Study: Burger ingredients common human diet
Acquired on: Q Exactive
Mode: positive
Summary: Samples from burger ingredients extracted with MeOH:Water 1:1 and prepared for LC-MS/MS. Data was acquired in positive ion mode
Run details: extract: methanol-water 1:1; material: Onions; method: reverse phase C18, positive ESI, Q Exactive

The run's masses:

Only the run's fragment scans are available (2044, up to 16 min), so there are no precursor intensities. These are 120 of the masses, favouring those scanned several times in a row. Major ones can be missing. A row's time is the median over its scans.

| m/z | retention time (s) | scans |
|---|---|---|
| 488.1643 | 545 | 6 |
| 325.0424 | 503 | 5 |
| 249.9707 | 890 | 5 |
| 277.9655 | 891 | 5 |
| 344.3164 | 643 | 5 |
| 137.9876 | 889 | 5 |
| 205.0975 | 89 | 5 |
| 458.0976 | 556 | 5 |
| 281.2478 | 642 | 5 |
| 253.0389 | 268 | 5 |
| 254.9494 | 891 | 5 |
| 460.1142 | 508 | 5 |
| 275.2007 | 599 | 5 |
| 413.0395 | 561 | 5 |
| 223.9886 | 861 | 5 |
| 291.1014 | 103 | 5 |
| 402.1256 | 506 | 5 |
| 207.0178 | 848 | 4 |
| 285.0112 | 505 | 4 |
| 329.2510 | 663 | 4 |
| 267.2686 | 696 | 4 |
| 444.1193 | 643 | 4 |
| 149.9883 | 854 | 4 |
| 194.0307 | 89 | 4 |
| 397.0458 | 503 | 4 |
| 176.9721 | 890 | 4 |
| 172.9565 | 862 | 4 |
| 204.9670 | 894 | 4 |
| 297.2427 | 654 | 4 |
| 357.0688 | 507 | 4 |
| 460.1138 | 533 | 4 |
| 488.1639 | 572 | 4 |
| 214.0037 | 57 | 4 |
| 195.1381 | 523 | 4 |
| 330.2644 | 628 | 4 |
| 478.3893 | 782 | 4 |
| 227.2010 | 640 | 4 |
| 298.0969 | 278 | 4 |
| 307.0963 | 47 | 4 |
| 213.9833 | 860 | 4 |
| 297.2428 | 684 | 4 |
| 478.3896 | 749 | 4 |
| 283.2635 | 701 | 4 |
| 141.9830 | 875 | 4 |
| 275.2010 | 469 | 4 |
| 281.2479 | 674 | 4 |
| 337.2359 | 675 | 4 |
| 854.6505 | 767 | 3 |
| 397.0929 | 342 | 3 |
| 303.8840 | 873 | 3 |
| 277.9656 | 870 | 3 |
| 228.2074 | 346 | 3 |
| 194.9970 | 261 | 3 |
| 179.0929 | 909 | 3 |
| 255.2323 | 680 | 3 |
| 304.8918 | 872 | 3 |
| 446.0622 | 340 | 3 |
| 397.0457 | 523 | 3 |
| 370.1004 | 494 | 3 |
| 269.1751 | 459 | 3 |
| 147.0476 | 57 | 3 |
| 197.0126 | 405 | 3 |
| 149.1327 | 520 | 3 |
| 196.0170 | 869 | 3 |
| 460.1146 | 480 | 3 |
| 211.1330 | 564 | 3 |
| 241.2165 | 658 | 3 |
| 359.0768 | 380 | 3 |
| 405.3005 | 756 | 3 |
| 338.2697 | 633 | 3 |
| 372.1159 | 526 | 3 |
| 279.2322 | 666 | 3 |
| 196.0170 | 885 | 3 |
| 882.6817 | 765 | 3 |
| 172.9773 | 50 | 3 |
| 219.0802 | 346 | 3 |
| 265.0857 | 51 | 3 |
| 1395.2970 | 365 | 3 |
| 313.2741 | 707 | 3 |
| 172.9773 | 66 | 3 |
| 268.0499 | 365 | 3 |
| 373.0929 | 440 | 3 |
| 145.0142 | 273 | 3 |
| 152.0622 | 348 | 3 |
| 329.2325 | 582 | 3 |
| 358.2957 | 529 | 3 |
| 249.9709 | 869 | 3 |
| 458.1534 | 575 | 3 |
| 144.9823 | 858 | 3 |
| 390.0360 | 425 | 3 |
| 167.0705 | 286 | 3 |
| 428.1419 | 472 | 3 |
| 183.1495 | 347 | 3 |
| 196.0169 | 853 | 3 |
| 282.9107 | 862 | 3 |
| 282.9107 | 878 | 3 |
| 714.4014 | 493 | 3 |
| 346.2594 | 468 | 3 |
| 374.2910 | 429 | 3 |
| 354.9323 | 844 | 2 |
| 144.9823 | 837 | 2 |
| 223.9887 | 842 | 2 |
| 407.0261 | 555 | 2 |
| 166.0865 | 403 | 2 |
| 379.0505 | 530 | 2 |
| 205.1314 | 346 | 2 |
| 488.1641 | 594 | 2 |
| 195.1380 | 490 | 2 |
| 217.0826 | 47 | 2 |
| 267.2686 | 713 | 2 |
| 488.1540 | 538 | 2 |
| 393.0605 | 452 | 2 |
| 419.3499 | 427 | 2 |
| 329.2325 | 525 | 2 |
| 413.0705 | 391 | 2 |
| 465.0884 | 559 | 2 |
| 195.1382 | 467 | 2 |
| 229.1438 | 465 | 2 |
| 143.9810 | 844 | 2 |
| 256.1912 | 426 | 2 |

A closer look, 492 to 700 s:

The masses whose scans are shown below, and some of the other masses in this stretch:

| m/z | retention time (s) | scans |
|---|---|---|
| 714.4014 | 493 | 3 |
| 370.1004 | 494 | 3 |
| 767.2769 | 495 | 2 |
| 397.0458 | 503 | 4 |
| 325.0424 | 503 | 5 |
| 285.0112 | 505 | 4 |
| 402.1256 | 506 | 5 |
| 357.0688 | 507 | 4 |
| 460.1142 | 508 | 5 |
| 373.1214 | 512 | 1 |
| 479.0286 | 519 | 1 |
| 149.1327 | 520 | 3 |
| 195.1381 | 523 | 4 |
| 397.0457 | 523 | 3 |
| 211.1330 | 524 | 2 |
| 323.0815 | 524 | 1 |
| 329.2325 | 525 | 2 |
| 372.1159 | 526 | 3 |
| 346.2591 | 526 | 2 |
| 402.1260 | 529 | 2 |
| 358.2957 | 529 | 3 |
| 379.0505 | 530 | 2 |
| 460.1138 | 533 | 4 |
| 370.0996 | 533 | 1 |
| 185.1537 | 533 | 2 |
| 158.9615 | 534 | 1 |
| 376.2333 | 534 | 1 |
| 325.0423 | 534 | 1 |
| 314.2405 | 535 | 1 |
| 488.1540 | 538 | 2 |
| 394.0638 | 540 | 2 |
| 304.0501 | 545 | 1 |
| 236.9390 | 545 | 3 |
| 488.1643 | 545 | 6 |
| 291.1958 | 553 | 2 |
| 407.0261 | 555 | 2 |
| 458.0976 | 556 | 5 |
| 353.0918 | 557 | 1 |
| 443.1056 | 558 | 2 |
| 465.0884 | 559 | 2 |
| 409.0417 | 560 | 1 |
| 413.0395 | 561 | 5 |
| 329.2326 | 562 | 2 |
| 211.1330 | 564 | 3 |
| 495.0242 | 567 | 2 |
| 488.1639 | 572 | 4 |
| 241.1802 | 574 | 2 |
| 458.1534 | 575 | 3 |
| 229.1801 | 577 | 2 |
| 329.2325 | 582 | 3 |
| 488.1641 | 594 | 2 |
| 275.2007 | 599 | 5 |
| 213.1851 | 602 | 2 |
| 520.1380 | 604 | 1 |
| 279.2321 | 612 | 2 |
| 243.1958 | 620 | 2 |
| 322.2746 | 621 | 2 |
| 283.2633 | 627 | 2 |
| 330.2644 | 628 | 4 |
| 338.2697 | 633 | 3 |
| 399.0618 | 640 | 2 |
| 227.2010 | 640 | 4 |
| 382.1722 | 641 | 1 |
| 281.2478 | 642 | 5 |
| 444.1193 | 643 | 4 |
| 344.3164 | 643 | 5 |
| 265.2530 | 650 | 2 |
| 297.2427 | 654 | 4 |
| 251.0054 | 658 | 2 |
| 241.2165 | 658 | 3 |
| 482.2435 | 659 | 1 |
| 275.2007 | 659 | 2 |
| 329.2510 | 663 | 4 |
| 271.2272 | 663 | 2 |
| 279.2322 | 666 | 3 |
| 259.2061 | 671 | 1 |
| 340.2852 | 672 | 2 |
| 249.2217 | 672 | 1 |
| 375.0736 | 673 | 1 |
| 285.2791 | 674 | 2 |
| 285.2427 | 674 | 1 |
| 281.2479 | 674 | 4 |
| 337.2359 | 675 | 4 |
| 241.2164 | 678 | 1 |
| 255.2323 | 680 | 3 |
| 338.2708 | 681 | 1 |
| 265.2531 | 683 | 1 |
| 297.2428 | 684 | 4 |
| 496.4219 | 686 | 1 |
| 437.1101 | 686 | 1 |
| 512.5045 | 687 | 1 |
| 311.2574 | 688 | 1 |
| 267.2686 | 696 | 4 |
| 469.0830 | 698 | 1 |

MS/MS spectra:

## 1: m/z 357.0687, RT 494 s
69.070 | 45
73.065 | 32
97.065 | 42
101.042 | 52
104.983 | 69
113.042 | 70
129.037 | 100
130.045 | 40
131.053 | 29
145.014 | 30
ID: Fragments with one fitting formula: 97.065 C6H9O+, 73.065 C4H9O+, 69.070 C5H9+. Ranked ion formulas (unconfirmed): C13H17N4O4S2+, score 0.44. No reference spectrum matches.

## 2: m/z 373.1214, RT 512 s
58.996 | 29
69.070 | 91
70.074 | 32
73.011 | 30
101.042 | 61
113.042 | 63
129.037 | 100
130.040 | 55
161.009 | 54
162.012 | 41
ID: Fragments with one fitting formula: 130.040 C7H4N3+, 69.070 C5H9+. Ranked ion formulas (unconfirmed): C11H25N4O6S2+, score 0.14. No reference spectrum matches.

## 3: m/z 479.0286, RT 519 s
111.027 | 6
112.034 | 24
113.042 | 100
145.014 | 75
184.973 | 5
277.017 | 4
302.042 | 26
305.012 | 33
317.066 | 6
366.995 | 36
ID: No confident formula. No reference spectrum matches.

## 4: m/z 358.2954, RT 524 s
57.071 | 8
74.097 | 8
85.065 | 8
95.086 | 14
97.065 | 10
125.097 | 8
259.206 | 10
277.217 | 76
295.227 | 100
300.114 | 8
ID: Ion C20H40NO4+, likely [M+NH4]+ of C20H36O4; structure open.
Annotated peaks: 295.227 C18H31O3+ | 277.217 C18H29O2+ | 259.206 C18H27O+ | 125.097 C8H13O+ | 97.065 C6H9O+ | 95.086 C7H11+ | 85.065 C5H9O+ | 57.071 C4H9+

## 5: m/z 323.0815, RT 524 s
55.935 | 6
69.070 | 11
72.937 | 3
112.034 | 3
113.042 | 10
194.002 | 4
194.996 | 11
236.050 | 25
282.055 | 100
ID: Fragments with one fitting formula: 69.070 C5H9+. Ranked ion formulas (unconfirmed): C13H15N4O4S+, score 0.46. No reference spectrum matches.

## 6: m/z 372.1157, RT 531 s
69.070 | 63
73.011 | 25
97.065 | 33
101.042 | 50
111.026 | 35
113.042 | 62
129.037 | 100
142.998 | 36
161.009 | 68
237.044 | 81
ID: Fragments with one fitting formula: 97.065 C6H9O+, 69.070 C5H9+. No confident formula. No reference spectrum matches.

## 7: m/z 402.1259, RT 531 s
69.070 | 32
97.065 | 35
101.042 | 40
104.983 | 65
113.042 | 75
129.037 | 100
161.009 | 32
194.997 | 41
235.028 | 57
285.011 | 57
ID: Ranked ion formulas (unconfirmed): C14H28NO8S2+, score 0.76. If C14H28NO8S2+: fragments: 285.011 C8H13O7S2+, 235.028 C8H11O6S+, 194.997 C5H7O6S+, 129.037 C6H9OS+, 113.042 C6H9S+, 101.042 C5H9S+, 97.065 C6H9O+, 69.070 C5H9+. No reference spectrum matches.

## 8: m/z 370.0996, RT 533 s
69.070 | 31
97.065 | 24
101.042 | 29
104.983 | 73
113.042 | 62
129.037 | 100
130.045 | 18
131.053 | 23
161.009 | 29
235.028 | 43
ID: Fragments with one fitting formula: 97.065 C6H9O+, 69.070 C5H9+. Ranked ion formulas (unconfirmed): C13H24NO7S2+, score 0.25. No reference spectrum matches.

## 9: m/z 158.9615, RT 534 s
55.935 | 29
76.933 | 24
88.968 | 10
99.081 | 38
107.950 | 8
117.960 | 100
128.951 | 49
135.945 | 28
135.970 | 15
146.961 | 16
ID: Likely salt cluster ion.

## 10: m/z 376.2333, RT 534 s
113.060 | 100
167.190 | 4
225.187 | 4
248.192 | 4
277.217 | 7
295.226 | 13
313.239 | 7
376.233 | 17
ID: Fragments with one fitting formula: 113.060 C6H9O2+. Ranked ion formulas (unconfirmed): C18H34NO7+, score 0.49. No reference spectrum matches.

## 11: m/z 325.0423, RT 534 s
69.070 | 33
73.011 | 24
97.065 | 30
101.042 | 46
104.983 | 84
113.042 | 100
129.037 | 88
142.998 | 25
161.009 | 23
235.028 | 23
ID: Ranked ion formulas (unconfirmed): C12H13N4O3S2+, score 0.54. Top candidate: [M+H]+ of C12H12N4O3S2. If C12H13N4O3S2+: fragments: 235.028 C9H7N4O2S+, 142.998 C6H7S2+, 129.037 C6H9OS+, 113.042 C6H9S+, 104.983 C3H5S2+, 101.042 C5H9S+, 97.065 C6H9O+, 73.011 C3H5S+, 69.070 C5H9+. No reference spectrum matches.

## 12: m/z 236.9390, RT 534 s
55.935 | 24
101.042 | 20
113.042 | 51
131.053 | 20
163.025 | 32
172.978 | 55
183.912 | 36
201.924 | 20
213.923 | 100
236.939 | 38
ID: Probably not a sample metabolite as such: iron adduct ion, FeC4H7NO5S+.

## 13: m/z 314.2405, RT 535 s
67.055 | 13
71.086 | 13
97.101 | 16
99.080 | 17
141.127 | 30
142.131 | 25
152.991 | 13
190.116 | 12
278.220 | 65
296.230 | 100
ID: Precursor loses H2O to 296.230, 2 H2O to 278.220. Fragments with one fitting formula: 99.080 C6H11O+, 97.101 C7H13+, 71.086 C5H11+, 67.055 C5H7+. No confident formula. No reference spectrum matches.

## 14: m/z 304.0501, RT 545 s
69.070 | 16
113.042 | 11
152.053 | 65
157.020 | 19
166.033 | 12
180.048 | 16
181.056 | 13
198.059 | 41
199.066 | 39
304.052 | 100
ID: Fragments with one fitting formula: 69.070 C5H9+. No confident formula. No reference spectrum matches.

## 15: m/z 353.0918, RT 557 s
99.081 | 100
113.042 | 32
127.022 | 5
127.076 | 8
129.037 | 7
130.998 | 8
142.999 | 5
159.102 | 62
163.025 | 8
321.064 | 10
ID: Ranked ion formulas (unconfirmed): C14H17N4O5S+, score 0.78. Top candidate: [M+H]+ of C14H16N4O5S. If C14H17N4O5S+: assigned product ions: 130.998 C4H3O5+, 129.037 C6H9OS+, 127.076 C7H11O2+, 127.022 C6H7OS+, 113.042 C6H9S+, 99.081 C6H11O+. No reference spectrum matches.

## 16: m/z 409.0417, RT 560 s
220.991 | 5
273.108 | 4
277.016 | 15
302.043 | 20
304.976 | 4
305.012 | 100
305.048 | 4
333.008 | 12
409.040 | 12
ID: Ranked ion formulas (unconfirmed): C18H17O7S2+, score 0.90. Top candidate: [M+H]+ of C18H16O7S2. If C18H17O7S2+: fragments: 333.008 C15H9O7S+, 305.012 C14H9O6S+, 277.016 C13H9O5S+. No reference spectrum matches.

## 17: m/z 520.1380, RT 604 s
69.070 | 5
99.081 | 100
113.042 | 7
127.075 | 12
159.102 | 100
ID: Fragments with one fitting formula: 159.102 C8H15O3+, 127.075 C7H11O2+, 99.081 C6H11O+. No confident formula. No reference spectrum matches.

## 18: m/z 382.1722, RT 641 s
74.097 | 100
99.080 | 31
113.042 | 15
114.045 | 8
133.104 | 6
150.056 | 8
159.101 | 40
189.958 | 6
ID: Fragments with one fitting formula: 159.101 C8H15O3+, 99.080 C6H11O+, 74.097 C4H12N+. Ranked ion formulas (unconfirmed): C15H28NO10+, score 0.11; C16H32NO5S2+, score 0.08. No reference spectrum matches.

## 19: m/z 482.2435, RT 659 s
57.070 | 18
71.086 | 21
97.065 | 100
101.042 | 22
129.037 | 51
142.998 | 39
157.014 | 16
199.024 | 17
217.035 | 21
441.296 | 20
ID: Fragments with one fitting formula: 97.065 C6H9O+, 71.086 C5H11+, 57.070 C4H9+. No confident formula. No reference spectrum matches.

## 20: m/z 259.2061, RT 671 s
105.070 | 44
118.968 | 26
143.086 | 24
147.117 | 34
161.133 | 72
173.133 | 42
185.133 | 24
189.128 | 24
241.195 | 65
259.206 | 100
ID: Composition C18H27O+; not identified further. Class: Fatty Acyls.
Annotated peaks: 259.206 C18H27O+ precursor | 241.195 C18H25+ loss of H2O | 189.128 C13H17O+ loss of C5H10 | 185.133 C14H17+ loss of C4H10O | 173.133 C13H17+ loss of C5H10O | 161.133 C12H17+ loss of C6H10O | 147.117 C11H15+ loss of C7H12O | 143.086 C11H11+ loss of C7H16O | 105.070 C8H9+ loss of C10H18O

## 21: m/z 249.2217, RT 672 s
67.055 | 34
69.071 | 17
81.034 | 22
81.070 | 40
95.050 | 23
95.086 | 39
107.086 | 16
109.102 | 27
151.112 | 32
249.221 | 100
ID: Composition C17H29O+; not identified further.
Annotated peaks: 249.221 C17H29O+ precursor | 151.112 C10H15O+ loss of C7H14 | 109.102 C8H13+ loss of C9H16O | 107.086 C8H11+ loss of C9H18O | 95.086 C7H11+ loss of C10H18O | 95.050 C6H7O+ loss of C11H22 | 81.070 C6H9+ loss of C11H20O | 81.034 C5H5O+ loss of C12H24 | 69.071 C5H9+ loss of C12H20O | 67.055 C5H7+ loss of C12H22O

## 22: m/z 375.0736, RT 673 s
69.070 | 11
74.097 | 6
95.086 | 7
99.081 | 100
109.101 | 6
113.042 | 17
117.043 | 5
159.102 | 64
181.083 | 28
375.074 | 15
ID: Fragments with one fitting formula: 159.102 C8H15O3+, 109.101 C8H13+, 99.081 C6H11O+, 95.086 C7H11+, 74.097 C4H12N+, 69.070 C5H9+. Ranked ion formulas (unconfirmed): C14H16N4NaO5S+, score 0.18. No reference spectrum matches.

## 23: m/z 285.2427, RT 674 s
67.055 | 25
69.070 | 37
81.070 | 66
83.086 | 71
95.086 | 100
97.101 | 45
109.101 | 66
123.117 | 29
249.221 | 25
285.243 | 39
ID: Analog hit: FA 16:1 | [M+H]+ | delta +30.0106 | +CH2O. 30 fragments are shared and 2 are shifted. Likely C17H32O3, observed as [M+H]+. Treat the relationship as a lead only.
Annotated peaks: 285.243 C17H33O3+ precursor | 249.221 C17H29O+ loss of 2 H2O | 123.117 C9H15+ loss of C8H18O3 | 109.101 C8H13+ loss of C9H20O3 | 97.101 C7H13+ loss of C10H20O3 | 95.086 C7H11+ loss of C10H22O3 | 83.086 C6H11+ | 81.070 C6H9+ | 69.070 C5H9+ | 67.055 C5H7+

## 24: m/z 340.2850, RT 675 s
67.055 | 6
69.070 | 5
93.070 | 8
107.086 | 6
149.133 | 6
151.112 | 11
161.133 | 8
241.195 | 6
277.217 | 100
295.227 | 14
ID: Ion C20H38NO3+, likely [M+NH4]+ of C20H34O3; structure open.
Annotated peaks: 295.227 C18H31O3+ loss of C2H7N | 277.217 C18H29O2+ | 241.195 C18H25+ | 161.133 C12H17+ | 151.112 C10H15O+ loss of C10H23NO2 | 149.133 C11H17+ loss of C9H21NO3 | 107.086 C8H11+ | 93.070 C7H9+ | 69.070 C5H9+ | 67.055 C5H7+

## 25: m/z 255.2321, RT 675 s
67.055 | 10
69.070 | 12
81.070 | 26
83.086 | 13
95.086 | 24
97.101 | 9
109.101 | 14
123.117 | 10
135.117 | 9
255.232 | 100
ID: Composition C16H31O2+; not identified further.
Annotated peaks: 255.232 C16H31O2+ precursor | 135.117 C10H15+ | 123.117 C9H15+ loss of C7H16O2 | 109.101 C8H13+ loss of C8H18O2 | 97.101 C7H13+ loss of C9H18O2 | 95.086 C7H11+ loss of C9H20O2 | 83.086 C6H11+ loss of C10H20O2 | 81.070 C6H9+ loss of C10H22O2 | 69.070 C5H9+ loss of C11H22O2 | 67.055 C5H7+ loss of C11H24O2

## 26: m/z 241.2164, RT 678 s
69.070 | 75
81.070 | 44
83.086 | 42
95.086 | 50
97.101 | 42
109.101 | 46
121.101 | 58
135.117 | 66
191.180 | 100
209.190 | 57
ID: Ion C15H29O2+, likely [M+H]+ of C15H28O2; structure open.
Annotated peaks: 209.190 C14H25O+ loss of CH4O | 191.180 C14H23+ | 121.101 C9H13+ | 109.101 C8H13+ loss of C7H16O2 | 97.101 C7H13+ loss of C8H16O2 | 95.086 C7H11+ loss of C8H18O2 | 83.086 C6H11+ loss of C9H18O2 | 81.070 C6H9+ loss of C9H20O2 | 69.070 C5H9+ loss of C10H20O2

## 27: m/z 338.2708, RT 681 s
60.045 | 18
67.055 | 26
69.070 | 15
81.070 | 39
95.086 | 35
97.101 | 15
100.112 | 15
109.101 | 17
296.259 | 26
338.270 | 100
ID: Composition C20H36NO3+; not identified further.
Annotated peaks: 338.270 C20H36NO3+ precursor | 296.259 C18H34NO2+ loss of C2H2O | 109.101 C8H13+ | 100.112 C6H14N+ | 97.101 C7H13+ | 95.086 C7H11+ | 81.070 C6H9+ | 69.070 C5H9+ | 67.055 C5H7+ | 60.045 C2H6NO+

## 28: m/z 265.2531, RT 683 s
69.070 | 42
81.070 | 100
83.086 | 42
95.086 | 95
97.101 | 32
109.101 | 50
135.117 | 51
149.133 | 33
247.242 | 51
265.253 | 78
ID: FA 18:1, C18H34O2, [M+H-H2O]+ (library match). Double-bond position and branching are not determined.
Annotated peaks: 265.253 C18H33O+ precursor | 247.242 C18H31+ loss of H2O | 149.133 C11H17+ loss of C7H16O | 135.117 C10H15+ loss of C8H18O | 109.101 C8H13+ loss of C10H20O | 97.101 C7H13+ loss of C11H20O | 95.086 C7H11+ loss of C11H22O | 83.086 C6H11+ loss of C12H22O | 81.070 C6H9+ loss of C12H24O | 69.070 C5H9+ loss of C13H24O

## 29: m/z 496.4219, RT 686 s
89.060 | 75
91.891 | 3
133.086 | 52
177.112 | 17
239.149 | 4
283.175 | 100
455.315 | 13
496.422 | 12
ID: Ion C26H58NO7+, likely [M+NH4]+ of C26H54O7; structure open.
Annotated peaks: 496.422 C26H58NO7+ precursor | 283.175 C12H27O7+

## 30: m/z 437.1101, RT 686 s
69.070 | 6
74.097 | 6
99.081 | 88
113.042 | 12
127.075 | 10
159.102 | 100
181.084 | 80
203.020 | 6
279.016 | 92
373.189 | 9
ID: Fragments with one fitting formula: 159.102 C8H15O3+, 99.081 C6H11O+, 74.097 C4H12N+, 69.070 C5H9+. No confident formula. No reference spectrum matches.

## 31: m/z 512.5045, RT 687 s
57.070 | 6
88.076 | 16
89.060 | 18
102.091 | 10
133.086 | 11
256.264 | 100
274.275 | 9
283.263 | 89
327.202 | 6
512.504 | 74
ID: Composition C32H66NO3+; not identified further.
Annotated peaks: 512.504 C32H66NO3+ precursor | 283.263 C18H35O2+ | 274.275 C16H36NO2+ | 256.264 C16H34NO+ | 102.091 C5H12NO+ | 88.076 C4H10NO+ | 57.070 C4H9+

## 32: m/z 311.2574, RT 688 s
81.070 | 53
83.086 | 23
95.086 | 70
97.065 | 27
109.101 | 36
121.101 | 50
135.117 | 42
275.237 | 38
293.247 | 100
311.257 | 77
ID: Composition C19H35O3+; not identified further.
Annotated peaks: 311.257 C19H35O3+ precursor | 293.247 C19H33O2+ loss of H2O | 275.237 C19H31O+ loss of 2 H2O | 135.117 C10H15+ loss of C9H20O3 | 121.101 C9H13+ loss of C10H22O3 | 109.101 C8H13+ | 97.065 C6H9O+ | 95.086 C7H11+ | 83.086 C6H11+ | 81.070 C6H9+

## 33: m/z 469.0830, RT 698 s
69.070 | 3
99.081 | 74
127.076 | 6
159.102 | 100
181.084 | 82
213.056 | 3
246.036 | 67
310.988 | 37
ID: Fragments with one fitting formula: 159.102 C8H15O3+, 127.076 C7H11O2+, 99.081 C6H11O+. Ranked ion formulas (unconfirmed): C24H18N2NaO5S+, score 0.19. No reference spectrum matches.

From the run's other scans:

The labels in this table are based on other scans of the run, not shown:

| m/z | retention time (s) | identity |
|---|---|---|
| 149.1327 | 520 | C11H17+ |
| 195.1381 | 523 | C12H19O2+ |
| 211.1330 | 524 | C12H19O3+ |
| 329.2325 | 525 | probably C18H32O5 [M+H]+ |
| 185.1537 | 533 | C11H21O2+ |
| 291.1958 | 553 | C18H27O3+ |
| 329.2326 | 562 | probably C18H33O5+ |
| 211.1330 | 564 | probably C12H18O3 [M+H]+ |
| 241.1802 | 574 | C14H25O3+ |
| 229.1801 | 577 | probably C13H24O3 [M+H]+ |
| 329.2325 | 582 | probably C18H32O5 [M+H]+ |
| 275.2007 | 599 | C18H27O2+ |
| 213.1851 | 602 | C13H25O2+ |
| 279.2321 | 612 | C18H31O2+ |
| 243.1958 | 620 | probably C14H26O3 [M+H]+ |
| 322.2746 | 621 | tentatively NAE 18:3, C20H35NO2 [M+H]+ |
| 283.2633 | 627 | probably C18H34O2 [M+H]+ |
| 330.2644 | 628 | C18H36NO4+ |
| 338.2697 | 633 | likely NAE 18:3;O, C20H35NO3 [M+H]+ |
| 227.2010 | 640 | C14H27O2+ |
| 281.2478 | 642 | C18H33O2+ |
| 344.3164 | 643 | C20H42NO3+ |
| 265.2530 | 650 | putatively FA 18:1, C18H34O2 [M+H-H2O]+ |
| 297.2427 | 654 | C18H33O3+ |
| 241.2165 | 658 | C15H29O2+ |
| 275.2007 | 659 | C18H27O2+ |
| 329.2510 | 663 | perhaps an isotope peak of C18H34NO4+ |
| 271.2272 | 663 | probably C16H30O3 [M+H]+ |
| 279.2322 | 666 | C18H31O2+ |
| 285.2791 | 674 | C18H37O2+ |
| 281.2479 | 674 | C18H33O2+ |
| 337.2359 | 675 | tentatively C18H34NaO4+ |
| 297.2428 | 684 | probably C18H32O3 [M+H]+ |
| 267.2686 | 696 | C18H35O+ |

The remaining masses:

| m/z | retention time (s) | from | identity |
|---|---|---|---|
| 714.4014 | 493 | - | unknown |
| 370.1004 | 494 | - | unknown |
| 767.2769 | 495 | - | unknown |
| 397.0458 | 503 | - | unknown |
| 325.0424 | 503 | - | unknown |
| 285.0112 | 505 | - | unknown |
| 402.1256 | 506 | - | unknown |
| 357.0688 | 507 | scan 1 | unknown |
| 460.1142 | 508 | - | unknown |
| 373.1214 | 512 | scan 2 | unknown |
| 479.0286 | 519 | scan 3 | unknown |
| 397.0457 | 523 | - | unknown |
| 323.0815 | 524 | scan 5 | unknown |
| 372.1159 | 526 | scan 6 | unknown |
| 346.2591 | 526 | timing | probably [M+NH4]+ of the molecule that gives 329.2325 (C18H32O5) |
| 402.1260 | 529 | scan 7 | unknown |
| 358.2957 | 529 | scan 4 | probably C20H36O4 [M+NH4]+ |
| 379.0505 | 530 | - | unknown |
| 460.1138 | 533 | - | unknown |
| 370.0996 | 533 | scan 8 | unknown |
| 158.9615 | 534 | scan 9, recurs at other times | probably a salt cluster ion (perhaps background, or a peak's tail) |
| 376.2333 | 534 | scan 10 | unknown |
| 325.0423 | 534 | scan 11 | unknown |
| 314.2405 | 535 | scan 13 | unknown |
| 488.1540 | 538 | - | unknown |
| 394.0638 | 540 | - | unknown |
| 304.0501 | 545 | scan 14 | unknown |
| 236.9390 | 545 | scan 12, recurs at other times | probably an iron adduct ion (perhaps background, or a peak's tail) |
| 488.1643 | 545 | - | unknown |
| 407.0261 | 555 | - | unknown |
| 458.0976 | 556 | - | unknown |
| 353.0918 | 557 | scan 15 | unknown |
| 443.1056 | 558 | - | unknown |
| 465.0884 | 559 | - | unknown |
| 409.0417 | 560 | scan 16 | unknown |
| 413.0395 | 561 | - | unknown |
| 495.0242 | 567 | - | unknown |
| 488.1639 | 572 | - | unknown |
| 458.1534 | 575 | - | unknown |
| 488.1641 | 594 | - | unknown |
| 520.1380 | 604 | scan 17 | unknown |
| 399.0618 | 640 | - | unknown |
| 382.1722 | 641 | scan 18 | unknown |
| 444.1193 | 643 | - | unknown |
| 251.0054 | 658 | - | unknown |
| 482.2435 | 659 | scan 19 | unknown |
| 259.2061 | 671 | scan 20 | C18H27O+ |
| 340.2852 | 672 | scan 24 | probably C20H34O3 [M+NH4]+ |
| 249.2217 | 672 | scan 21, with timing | probably [M+H-2H2O]+ of the molecule that gives 285.2427 (C17H32O3) |
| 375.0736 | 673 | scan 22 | unknown |
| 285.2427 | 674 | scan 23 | probably C17H32O3 [M+H]+ |
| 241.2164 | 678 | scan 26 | probably C15H28O2 [M+H]+ |
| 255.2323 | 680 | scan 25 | C16H31O2+ |
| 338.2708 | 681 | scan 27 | C20H36NO3+ |
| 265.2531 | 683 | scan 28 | putatively FA 18:1, C18H34O2 [M+H-H2O]+ |
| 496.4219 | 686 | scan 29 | probably C26H54O7 [M+NH4]+, in a PEG-type series, so probably a contaminant |
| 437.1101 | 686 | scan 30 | unknown |
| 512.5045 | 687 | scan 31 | C32H66NO3+ |
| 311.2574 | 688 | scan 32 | C19H35O3+ |
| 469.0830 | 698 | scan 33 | unknown |

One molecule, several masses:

- At 525 s, 2 masses probably come from one molecule, C18H32O5: 329.2325 [M+H]+ and 346.2591 [M+NH4]+.
- At 674 s, 2 masses probably come from one molecule, C17H32O3: 285.2427 [M+H]+ and 249.2217 [M+H-2H2O]+.